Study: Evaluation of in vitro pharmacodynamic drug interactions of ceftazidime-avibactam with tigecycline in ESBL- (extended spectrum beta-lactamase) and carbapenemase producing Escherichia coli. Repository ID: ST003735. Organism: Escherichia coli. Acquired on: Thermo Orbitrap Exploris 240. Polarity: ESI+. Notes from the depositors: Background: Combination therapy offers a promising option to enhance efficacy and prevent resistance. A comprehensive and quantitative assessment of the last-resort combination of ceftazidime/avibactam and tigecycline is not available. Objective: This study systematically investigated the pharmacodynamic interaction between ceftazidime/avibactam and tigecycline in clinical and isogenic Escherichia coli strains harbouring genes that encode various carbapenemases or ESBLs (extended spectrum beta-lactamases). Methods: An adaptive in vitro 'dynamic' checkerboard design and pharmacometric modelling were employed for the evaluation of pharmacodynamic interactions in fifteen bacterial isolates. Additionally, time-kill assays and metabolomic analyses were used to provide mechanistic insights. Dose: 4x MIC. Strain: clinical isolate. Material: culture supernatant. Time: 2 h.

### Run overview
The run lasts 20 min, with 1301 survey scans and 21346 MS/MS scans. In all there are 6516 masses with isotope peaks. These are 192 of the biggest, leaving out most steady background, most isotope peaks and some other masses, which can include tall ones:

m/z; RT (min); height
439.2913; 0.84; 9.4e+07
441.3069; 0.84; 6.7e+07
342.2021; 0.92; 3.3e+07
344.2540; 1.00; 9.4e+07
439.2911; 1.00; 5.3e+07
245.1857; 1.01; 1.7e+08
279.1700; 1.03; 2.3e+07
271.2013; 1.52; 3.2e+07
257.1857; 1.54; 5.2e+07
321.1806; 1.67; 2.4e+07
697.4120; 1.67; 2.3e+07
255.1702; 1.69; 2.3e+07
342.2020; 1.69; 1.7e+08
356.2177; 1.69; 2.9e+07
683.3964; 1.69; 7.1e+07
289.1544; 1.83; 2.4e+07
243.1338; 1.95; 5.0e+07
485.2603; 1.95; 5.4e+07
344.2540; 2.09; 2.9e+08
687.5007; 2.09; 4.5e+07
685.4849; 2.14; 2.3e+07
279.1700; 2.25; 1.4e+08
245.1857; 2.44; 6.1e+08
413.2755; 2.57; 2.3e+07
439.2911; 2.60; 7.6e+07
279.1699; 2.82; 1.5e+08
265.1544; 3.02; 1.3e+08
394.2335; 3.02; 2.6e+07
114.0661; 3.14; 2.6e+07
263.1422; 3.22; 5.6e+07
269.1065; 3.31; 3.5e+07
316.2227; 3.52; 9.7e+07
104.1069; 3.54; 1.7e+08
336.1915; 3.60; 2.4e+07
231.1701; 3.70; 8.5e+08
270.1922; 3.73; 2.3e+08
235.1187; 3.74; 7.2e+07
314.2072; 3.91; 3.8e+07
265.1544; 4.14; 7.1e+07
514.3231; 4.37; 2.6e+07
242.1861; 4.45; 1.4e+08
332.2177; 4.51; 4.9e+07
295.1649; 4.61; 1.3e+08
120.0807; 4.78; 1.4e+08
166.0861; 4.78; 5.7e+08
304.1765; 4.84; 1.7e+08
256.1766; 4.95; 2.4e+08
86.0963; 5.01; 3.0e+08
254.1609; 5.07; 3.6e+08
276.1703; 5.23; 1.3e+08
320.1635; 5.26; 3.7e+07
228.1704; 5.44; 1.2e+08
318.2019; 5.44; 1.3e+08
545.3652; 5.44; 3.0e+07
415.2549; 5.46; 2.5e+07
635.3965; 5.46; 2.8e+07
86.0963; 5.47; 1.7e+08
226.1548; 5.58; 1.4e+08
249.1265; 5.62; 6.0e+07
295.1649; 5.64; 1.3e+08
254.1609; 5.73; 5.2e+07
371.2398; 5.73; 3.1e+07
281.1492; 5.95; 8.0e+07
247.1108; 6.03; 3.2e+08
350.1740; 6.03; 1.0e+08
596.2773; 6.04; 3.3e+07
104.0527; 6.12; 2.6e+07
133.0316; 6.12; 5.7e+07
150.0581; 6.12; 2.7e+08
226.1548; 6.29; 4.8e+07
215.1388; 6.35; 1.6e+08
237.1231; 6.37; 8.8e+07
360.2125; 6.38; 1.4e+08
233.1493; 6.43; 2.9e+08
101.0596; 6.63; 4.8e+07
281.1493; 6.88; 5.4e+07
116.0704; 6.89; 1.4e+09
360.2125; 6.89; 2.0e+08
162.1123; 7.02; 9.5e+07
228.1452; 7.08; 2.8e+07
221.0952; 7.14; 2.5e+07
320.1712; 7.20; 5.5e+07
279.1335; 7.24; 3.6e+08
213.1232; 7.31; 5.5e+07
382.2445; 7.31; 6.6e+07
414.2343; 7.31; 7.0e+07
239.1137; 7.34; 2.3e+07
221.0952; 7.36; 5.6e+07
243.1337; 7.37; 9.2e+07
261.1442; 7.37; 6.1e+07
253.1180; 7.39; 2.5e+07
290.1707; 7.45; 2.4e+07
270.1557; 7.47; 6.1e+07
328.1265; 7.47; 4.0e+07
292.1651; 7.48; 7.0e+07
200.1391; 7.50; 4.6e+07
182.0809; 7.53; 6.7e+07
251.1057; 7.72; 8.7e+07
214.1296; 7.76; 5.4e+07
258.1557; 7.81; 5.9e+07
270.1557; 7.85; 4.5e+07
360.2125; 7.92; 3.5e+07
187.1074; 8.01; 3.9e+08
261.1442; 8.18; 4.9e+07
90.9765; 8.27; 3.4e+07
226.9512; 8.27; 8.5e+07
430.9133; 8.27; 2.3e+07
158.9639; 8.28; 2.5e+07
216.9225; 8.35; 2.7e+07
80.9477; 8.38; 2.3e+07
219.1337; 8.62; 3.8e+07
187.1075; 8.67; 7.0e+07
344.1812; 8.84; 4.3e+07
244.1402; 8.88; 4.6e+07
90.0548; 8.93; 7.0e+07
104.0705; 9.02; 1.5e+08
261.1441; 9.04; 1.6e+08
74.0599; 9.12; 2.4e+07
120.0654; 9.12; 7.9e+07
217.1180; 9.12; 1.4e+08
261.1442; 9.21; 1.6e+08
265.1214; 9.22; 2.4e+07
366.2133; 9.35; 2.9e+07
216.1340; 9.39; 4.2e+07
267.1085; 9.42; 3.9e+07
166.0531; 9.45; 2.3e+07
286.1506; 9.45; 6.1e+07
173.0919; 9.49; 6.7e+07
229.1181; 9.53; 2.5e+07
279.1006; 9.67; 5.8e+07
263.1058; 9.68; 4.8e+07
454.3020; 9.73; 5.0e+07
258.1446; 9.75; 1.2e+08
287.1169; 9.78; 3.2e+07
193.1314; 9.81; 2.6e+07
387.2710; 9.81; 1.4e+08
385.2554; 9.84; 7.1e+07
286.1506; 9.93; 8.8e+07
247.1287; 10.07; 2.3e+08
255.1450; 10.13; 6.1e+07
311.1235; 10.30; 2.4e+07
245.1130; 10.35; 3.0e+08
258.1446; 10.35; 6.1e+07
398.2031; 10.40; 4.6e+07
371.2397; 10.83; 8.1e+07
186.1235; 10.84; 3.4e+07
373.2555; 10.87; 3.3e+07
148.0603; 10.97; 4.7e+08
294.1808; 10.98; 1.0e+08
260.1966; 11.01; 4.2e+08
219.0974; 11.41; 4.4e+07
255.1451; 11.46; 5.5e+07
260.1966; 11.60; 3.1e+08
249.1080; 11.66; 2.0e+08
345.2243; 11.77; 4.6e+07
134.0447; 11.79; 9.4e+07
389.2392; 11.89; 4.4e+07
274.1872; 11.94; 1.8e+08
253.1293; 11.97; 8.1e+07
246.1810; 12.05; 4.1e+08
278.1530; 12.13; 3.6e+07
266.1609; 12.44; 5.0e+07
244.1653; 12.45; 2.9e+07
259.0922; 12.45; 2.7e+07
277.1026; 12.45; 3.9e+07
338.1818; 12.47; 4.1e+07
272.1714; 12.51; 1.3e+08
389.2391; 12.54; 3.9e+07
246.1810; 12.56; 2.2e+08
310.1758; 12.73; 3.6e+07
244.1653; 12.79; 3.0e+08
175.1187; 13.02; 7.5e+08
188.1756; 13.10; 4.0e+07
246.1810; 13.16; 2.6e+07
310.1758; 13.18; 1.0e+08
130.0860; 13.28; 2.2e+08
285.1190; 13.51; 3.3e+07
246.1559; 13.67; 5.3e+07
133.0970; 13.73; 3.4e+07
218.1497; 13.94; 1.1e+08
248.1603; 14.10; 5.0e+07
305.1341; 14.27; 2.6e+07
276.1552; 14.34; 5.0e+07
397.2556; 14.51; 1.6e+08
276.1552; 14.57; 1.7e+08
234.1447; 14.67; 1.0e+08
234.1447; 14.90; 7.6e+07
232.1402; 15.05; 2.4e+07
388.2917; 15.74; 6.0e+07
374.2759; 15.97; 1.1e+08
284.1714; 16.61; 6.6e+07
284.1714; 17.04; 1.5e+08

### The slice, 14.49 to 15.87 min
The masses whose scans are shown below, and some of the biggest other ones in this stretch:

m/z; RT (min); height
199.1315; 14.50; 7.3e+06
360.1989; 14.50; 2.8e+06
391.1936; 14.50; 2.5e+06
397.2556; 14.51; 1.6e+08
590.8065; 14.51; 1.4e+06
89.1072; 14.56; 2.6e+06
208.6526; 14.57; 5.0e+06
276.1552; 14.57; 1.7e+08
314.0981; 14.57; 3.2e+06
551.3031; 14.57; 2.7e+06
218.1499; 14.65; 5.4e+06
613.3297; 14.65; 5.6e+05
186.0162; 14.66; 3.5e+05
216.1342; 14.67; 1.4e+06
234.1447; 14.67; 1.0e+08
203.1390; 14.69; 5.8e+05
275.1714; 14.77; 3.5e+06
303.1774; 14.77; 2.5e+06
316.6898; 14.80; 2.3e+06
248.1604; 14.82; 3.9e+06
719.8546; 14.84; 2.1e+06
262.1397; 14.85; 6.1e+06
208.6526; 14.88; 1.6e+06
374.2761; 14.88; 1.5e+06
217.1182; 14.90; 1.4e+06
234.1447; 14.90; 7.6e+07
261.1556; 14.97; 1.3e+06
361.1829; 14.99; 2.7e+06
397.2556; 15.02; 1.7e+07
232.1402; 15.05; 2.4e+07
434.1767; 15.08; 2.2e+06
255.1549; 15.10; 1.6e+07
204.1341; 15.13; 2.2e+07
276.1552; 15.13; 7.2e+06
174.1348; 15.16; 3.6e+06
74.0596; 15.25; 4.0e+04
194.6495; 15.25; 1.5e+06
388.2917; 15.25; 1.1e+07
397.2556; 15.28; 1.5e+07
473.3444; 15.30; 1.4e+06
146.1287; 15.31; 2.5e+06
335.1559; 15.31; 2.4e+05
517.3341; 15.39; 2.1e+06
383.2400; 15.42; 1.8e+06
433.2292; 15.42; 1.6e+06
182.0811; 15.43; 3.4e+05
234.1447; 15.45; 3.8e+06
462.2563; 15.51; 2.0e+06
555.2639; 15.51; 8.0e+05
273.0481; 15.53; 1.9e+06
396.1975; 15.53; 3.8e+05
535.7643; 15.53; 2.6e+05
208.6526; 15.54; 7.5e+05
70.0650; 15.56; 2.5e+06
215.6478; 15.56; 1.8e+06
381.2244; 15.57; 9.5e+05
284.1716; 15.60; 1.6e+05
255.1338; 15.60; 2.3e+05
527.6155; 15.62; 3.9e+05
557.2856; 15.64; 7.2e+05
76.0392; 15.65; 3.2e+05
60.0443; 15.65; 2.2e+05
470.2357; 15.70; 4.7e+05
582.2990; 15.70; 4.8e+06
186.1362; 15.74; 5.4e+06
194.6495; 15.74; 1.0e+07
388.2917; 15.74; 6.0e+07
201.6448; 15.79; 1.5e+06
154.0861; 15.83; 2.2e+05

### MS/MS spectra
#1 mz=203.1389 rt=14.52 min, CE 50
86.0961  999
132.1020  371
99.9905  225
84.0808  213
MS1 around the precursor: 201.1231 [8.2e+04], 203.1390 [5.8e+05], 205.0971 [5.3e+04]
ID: C9H19N2O3+; most likely C9H18N2O3 as [M+H]+. No structure assigned. Class: Carboxylic acids and derivatives.
Assigned peaks:
132.1020 C6H14NO2+ loss of C3H5NO
86.0961 C5H12N+ loss of C4H7NO3
84.0808 C5H10N+ loss of C4H9NO3

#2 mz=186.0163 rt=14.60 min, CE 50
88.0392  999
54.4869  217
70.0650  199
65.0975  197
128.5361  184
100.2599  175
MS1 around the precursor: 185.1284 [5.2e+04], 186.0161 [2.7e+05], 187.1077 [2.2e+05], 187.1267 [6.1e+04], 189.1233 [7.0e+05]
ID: Ion formula probably C3H9NO6P+.
Assigned peaks:
88.0392 C3H6NO2+ loss of H3PO4
Structure candidates for C3H8NO6P [M+H]+, most likely first:
O-phosphoserine, NC(COP(=O)(O)O)C(=O)O 37%
other 63%

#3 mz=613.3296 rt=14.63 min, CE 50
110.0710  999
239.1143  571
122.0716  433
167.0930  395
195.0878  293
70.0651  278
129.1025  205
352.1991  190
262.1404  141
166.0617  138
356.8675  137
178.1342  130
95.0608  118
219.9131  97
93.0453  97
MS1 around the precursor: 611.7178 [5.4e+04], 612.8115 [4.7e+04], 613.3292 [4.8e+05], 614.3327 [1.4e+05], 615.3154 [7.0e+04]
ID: C26H45N8O9+; most likely C26H44N8O9 as [M+H]+. No structure assigned. Class: Polypeptides.
Assigned peaks:
352.1991 C18H28N2O5+•
239.1143 C10H15N4O3+
195.0878 C8H11N4O2+
178.1342 C10H16N3+
167.0930 C7H11N4O+
166.0617 C7H8N3O2+
129.1025 C6H13N2O+
122.0716 C6H8N3+
110.0710 C5H8N3+
95.0608 C5H7N2+
93.0453 C5H5N2+
70.0651 C4H8N+

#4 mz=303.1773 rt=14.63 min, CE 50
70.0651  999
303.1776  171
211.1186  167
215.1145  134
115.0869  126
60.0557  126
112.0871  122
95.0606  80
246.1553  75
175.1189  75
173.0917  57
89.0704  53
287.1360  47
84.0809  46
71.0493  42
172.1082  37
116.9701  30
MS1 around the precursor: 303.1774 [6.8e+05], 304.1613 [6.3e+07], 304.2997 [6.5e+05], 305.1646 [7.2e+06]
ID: The ion is C11H23N6O4+. Class: Polypeptides.
Assigned peaks:
303.1776 precursor
246.1553 C9H20N5O3+ loss of C2H3NO
215.1145 C8H15N4O3+ loss of C3H8N2O
211.1186 C9H15N4O2+ loss of C2H8N2O2
175.1189 C6H15N4O2+ loss of C5H8N2O2
173.0917 C7H13N2O3+ loss of C4H10N4O
115.0869 C5H11N2O+ loss of C6H12N4O3
112.0871 C5H10N3+ loss of C6H13N3O4
95.0606 C5H7N2+
89.0704 C3H9N2O+
84.0809 C5H10N+
71.0493 C4H7O+
70.0651 C4H8N+

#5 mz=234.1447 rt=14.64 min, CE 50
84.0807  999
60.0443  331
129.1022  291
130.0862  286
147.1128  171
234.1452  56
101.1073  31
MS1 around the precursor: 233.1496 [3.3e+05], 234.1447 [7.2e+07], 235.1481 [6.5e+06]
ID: [M+H]+ of C9H19N3O4; probably Seryl-lysine, NCCCCC(NC(=O)C(N)CO)C(=O)O or a near isomer. Class: Carboxylic acids and derivatives.
Assigned peaks:
234.1452 precursor
147.1128 C6H15N2O2+ loss of C3H5NO2
130.0862 C6H12NO2+ loss of C3H8N2O2
129.1022 C6H13N2O+ loss of C3H7NO3
84.0807 C5H10N+ loss of C4H10N2O4
60.0443 C2H6NO+ loss of C7H14N2O3

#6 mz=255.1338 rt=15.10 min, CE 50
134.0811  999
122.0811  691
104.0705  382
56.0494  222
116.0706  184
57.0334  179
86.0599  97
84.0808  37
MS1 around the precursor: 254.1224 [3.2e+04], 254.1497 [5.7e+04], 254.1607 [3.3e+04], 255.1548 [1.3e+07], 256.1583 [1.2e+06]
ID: C12H19N2O4+; most likely C12H18N2O4 as [M+H]+. No structure assigned. The spectrum may be mixed.
Assigned peaks:
134.0811 C5H12NO3+ loss of C7H7NO
122.0811 C4H12NO3+ loss of C8H7NO
116.0706 C5H10NO2+ loss of C7H9NO2
104.0705 C4H10NO2+ loss of C8H9NO2
86.0599 C4H8NO+ loss of C8H11NO3
57.0334 C3H5O+ loss of C9H14N2O3
56.0494 C3H6N+ loss of C9H13NO4

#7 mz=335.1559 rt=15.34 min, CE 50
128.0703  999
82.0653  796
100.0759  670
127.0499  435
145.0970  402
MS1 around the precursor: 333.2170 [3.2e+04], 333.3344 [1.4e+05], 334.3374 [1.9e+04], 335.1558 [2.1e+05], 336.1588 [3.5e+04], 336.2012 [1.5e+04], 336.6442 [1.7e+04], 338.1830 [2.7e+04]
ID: C12H23N4O7+; most likely C12H22N4O7 as [M+H]+. No structure assigned.
Assigned peaks:
145.0970 C6H13N2O2+ loss of C6H10N2O5
128.0703 C6H10NO2+
127.0499 C5H7N2O2+
100.0759 C5H10NO+
82.0653 C5H8N+

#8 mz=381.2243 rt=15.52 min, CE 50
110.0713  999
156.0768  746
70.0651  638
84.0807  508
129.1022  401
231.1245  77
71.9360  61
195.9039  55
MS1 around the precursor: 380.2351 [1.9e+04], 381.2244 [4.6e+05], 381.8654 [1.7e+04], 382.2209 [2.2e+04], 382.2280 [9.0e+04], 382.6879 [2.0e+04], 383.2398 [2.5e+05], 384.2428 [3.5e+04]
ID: [M+H]+ of C17H28N6O4; a weak lead is NCCCCC(NC(=O)C1CCCN1)C(=O)NC(Cc1cnc[nH]1)C(=O)O or something close to it. Class: Polypeptides.
Assigned peaks:
231.1245 C12H15N4O+ loss of C5H14N2O3
156.0768 C6H10N3O2+
129.1022 C6H13N2O+
110.0713 C5H8N3+
84.0807 C5H10N+
70.0651 C4H8N+

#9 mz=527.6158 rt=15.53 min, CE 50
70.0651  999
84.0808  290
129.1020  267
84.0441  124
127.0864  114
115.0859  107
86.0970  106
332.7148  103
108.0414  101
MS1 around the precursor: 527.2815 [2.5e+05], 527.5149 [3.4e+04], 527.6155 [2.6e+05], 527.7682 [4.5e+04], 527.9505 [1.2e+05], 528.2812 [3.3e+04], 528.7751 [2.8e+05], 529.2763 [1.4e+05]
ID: By mass alone: 129.1020 C6H13N2O+, 127.0864 C6H11N2O+, 84.0808 C5H10N+, 84.0441 C4H6NO+, 70.0651 C4H8N+. The spectrum may be mixed.

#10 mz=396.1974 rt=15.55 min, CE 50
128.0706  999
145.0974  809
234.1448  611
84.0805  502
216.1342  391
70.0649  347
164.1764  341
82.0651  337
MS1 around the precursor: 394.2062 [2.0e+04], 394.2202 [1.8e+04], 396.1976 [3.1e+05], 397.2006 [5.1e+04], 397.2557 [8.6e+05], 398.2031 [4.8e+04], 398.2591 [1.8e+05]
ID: Ion formula probably C15H30N3O9+. A better scan would help confirm this.
Assigned peaks:
234.1448 C9H20N3O4+ loss of C6H10O5
216.1342 C9H18N3O3+ loss of C6H12O6
145.0974 C6H13N2O2+
128.0706 C6H10NO2+
84.0805 C5H10N+
82.0651 C5H8N+
70.0649 C4H8N+

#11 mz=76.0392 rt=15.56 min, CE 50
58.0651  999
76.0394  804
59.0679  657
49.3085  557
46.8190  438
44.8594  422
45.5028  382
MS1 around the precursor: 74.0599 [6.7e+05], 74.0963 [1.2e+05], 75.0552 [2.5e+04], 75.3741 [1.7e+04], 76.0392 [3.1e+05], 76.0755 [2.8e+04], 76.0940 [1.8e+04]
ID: Ion formula probably C2H6NO2+. Much of the strong signal is not assigned to this ion.

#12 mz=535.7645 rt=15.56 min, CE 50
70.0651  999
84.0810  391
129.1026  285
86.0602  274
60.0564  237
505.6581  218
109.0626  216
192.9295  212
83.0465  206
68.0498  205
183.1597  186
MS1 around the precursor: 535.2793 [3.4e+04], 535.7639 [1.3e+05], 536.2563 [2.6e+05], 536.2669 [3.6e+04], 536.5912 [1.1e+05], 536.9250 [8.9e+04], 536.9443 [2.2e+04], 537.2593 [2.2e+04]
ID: By mass alone: 129.1026 C6H13N2O+, 86.0602 C4H8NO+, 84.0810 C5H10N+, 70.0651 C4H8N+, 68.0498 C4H6N+. The spectrum may be mixed.

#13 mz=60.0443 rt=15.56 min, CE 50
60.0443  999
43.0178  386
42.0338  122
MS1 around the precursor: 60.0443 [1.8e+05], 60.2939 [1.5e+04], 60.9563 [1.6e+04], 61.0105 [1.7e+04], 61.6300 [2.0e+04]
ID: [M+H]+ of C2H5NO; a weak lead is Acetamide, CC(N)=O or something close to it. Class: Carboximidic acids and derivatives.
Assigned peaks:
60.0443 precursor
43.0178 C2H3O+ loss of NH3
42.0338 C2H4N+ loss of H2O
Structure candidates for C2H5NO [M+H]+, most likely first:
Acetamide, CC(N)=O 48%
other 52%

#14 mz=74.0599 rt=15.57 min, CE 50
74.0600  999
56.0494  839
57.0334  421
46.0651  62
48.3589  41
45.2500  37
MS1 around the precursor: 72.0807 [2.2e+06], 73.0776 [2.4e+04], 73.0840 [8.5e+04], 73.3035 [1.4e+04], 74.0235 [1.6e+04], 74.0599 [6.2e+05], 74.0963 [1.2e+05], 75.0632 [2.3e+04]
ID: C3H8NO+; most likely C3H7NO as [M+H]+. No structure assigned.
Assigned peaks:
74.0600 precursor
57.0334 C3H5O+ loss of NH3
56.0494 C3H6N+ loss of H2O
46.0651 C2H8N+ loss of CO
Structure candidates for C3H7NO [M+H]+, most likely first:
Aminoacetone, CC(=O)CN 39%
Propanamide, CCC(N)=O 9%
2-aminoprop-2-en-1-ol, C=C(N)CO 3%
other 49%

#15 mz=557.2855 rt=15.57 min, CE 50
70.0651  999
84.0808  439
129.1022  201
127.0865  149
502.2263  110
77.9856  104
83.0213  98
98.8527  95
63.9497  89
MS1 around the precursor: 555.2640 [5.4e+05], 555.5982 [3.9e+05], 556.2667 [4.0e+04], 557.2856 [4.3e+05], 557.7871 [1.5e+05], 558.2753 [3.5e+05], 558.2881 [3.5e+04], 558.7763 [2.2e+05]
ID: By mass alone: 129.1022 C6H13N2O+, 127.0865 C6H11N2O+, 84.0808 C5H10N+, 70.0651 C4H8N+. Candidate ion formulas, none certain: C30H41N2O8+, score 0.40.

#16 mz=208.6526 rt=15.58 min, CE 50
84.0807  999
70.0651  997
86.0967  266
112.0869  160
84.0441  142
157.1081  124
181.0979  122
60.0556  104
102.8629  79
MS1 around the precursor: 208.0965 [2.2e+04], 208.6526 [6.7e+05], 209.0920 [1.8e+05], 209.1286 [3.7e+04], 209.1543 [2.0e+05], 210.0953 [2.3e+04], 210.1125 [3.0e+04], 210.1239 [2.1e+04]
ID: Unknown.

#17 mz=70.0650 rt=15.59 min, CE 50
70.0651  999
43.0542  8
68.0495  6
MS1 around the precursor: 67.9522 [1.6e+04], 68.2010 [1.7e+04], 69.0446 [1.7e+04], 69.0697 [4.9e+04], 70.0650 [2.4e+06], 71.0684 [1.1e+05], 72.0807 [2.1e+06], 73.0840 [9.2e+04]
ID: The ion is C4H8N+.
Assigned peaks:
70.0651 precursor
43.0542 C3H7+ loss of HCN

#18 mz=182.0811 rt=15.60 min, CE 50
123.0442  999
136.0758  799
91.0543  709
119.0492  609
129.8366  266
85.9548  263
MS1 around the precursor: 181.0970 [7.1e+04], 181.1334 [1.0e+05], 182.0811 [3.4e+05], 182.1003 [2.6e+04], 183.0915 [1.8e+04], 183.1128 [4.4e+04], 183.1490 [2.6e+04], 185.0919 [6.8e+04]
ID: Likely Tyrosine, NC(Cc1ccc(O)cc1)C(=O)O (C9H11NO3, [M+H]+). Class: Carboxylic acids and derivatives.
Assigned peaks:
136.0758 C8H10NO+ tyrosine immonium
123.0442 C7H7O2+ loss of C2H5NO
119.0492 C8H7O+ loss of CH5NO2
91.0543 C7H7+ benzyl/tropylium
Structure candidates for C9H11NO3 [M+H]+, most likely first:
Tyrosine, NC(Cc1ccc(O)cc1)C(=O)O 90%
other 10%

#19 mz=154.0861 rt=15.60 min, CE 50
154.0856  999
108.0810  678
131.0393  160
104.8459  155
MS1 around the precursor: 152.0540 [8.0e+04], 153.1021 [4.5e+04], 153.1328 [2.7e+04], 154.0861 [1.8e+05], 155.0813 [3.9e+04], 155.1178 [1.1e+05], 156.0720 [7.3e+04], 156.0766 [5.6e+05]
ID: C8H12NO2+; most likely C8H11NO2 as [M+H]+. No structure assigned.
Assigned peaks:
154.0856 precursor
108.0810 C7H10N+ loss of CH2O2

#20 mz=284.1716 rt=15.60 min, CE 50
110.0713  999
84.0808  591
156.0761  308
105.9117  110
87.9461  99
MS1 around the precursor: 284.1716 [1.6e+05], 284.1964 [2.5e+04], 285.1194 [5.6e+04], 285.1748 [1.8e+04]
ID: [M+H]+ of C12H21N5O3; probably lysylhistidine, NCCCCC(N)C(=O)NC(Cc1cnc[nH]1)C(=O)O or a near isomer. Class: Carboxylic acids and derivatives.
Assigned peaks:
156.0761 C6H10N3O2+ loss of C6H12N2O
110.0713 C5H8N3+ loss of C7H14N2O3
84.0808 C5H10N+

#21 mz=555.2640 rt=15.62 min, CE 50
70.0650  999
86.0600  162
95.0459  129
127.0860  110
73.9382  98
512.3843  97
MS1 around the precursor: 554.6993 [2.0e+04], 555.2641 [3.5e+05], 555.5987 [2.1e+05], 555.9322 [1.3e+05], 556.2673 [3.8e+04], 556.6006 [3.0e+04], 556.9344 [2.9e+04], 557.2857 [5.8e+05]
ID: By mass alone: 86.0600 C4H8NO+, 70.0650 C4H8N+.

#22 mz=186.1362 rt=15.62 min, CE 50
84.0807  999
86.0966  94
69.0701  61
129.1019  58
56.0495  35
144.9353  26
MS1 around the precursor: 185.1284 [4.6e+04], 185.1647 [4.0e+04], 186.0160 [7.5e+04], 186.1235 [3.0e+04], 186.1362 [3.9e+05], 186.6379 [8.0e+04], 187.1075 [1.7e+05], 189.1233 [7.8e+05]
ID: By mass alone: 129.1019 C6H13N2O+.

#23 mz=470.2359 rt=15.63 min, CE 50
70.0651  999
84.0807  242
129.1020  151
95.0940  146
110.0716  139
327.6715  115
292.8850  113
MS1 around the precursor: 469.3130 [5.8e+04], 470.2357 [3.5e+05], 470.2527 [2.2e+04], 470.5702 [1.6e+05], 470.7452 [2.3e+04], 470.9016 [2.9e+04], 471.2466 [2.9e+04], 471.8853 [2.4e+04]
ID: By mass alone: 129.1020 C6H13N2O+, 110.0716 C5H8N3+, 84.0807 C5H10N+, 70.0651 C4H8N+.

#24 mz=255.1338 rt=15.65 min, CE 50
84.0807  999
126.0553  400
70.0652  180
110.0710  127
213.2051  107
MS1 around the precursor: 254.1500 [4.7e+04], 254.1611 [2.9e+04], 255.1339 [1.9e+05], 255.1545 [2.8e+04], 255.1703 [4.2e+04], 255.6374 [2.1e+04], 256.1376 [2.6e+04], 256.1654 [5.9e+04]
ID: The ion is C12H19N2O4+. Class: Carboxylic acids and derivatives.
Assigned peaks:
126.0553 C6H8NO2+ loss of C6H11NO2
84.0807 C5H10N+ loss of C7H9NO4
70.0652 C4H8N+ loss of C8H11NO4
Structure candidates for C12H18N2O4 [M+H]+, most likely first:
Pyridosine, Cc1cc(=O)c(O)cn1CCCCC(N)C(=O)O 28%
other 72%

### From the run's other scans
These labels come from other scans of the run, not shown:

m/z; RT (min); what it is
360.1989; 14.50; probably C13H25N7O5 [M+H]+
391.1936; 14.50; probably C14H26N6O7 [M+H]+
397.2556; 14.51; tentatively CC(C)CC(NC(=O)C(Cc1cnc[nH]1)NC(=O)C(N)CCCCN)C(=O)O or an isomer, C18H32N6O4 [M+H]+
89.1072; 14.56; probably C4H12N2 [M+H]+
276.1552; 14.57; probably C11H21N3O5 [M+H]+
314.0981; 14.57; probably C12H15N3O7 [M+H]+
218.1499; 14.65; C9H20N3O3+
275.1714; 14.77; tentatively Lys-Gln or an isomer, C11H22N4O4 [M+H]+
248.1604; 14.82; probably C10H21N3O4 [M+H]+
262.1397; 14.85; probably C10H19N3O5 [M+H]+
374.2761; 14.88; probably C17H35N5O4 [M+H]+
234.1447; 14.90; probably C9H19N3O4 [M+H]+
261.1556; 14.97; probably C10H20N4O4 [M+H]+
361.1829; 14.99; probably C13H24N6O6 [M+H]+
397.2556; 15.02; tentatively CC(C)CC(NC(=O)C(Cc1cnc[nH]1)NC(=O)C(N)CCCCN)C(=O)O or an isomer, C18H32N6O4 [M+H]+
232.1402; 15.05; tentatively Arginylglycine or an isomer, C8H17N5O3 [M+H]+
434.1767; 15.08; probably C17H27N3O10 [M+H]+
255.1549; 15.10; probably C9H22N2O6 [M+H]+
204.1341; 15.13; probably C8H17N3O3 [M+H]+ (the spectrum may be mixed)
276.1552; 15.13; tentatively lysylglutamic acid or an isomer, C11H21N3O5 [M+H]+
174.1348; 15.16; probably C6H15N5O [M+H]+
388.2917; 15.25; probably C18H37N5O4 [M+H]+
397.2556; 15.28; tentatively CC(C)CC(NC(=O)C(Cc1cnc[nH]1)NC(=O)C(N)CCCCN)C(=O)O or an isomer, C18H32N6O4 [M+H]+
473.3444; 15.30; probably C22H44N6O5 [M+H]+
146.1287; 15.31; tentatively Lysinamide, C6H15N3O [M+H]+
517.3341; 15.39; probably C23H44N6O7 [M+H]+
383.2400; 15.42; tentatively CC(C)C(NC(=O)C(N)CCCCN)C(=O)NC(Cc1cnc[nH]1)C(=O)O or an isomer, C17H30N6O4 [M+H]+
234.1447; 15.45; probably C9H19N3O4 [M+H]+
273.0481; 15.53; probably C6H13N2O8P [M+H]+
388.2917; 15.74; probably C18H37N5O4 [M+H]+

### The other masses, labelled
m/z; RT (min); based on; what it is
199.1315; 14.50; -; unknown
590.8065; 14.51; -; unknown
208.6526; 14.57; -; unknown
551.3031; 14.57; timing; probably [2M+H]+ of the molecule that gives 276.1552 (C11H21N3O5)
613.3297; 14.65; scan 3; probably C26H44N8O9 [M+H]+
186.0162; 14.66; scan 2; tentatively C3H9NO6P+
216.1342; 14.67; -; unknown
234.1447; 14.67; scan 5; likely Seryl-lysine or an isomer, C9H19N3O4 [M+H]+
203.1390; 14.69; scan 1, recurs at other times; probably C9H18N2O3 [M+H]+ (perhaps background, or a peak's tail)
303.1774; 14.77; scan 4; C11H23N6O4+
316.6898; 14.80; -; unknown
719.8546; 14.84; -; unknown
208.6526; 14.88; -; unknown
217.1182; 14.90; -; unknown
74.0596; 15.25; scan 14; probably C3H7NO [M+H]+
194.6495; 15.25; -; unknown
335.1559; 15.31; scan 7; probably C12H22N4O7 [M+H]+
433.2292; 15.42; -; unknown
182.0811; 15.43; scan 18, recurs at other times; likely Tyrosine, C9H11NO3 [M+H]+ (perhaps background, or a peak's tail)
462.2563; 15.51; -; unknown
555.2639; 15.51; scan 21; unknown
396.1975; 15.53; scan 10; tentatively C15H30N3O9+
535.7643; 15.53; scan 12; unknown
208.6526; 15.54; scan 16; unknown
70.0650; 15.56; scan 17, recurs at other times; C4H8N+ (perhaps background, or a peak's tail)
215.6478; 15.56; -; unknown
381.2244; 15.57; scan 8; tentatively NCCCCC(NC(=O)C1CCCN1)C(=O)NC(Cc1cnc[nH]1)C(=O)O or an isomer, C17H28N6O4 [M+H]+
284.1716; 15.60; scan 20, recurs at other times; likely lysylhistidine or an isomer, C12H21N5O3 [M+H]+ (perhaps background, or a peak's tail)
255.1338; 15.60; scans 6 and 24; probably C12H18N2O4 [M+H]+ (the spectrum may be mixed)
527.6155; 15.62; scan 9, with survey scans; probably an isotope peak of 527.2812
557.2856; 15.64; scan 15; unknown
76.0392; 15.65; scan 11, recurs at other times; tentatively C2H6NO2+ (the spectrum may be mixed) (perhaps background, or a peak's tail)
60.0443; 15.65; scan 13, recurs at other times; tentatively Acetamide or an isomer, C2H5NO [M+H]+ (perhaps background, or a peak's tail)
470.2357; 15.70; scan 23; unknown
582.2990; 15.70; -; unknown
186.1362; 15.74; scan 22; unknown
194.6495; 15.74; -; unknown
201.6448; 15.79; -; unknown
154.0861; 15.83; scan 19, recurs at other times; probably C8H11NO2 [M+H]+ (perhaps background, or a peak's tail)

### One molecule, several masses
- At 14.57 min, 2 masses probably come from one molecule, C11H21N3O5: 276.1552 [M+H]+ and 551.3031 [2M+H]+.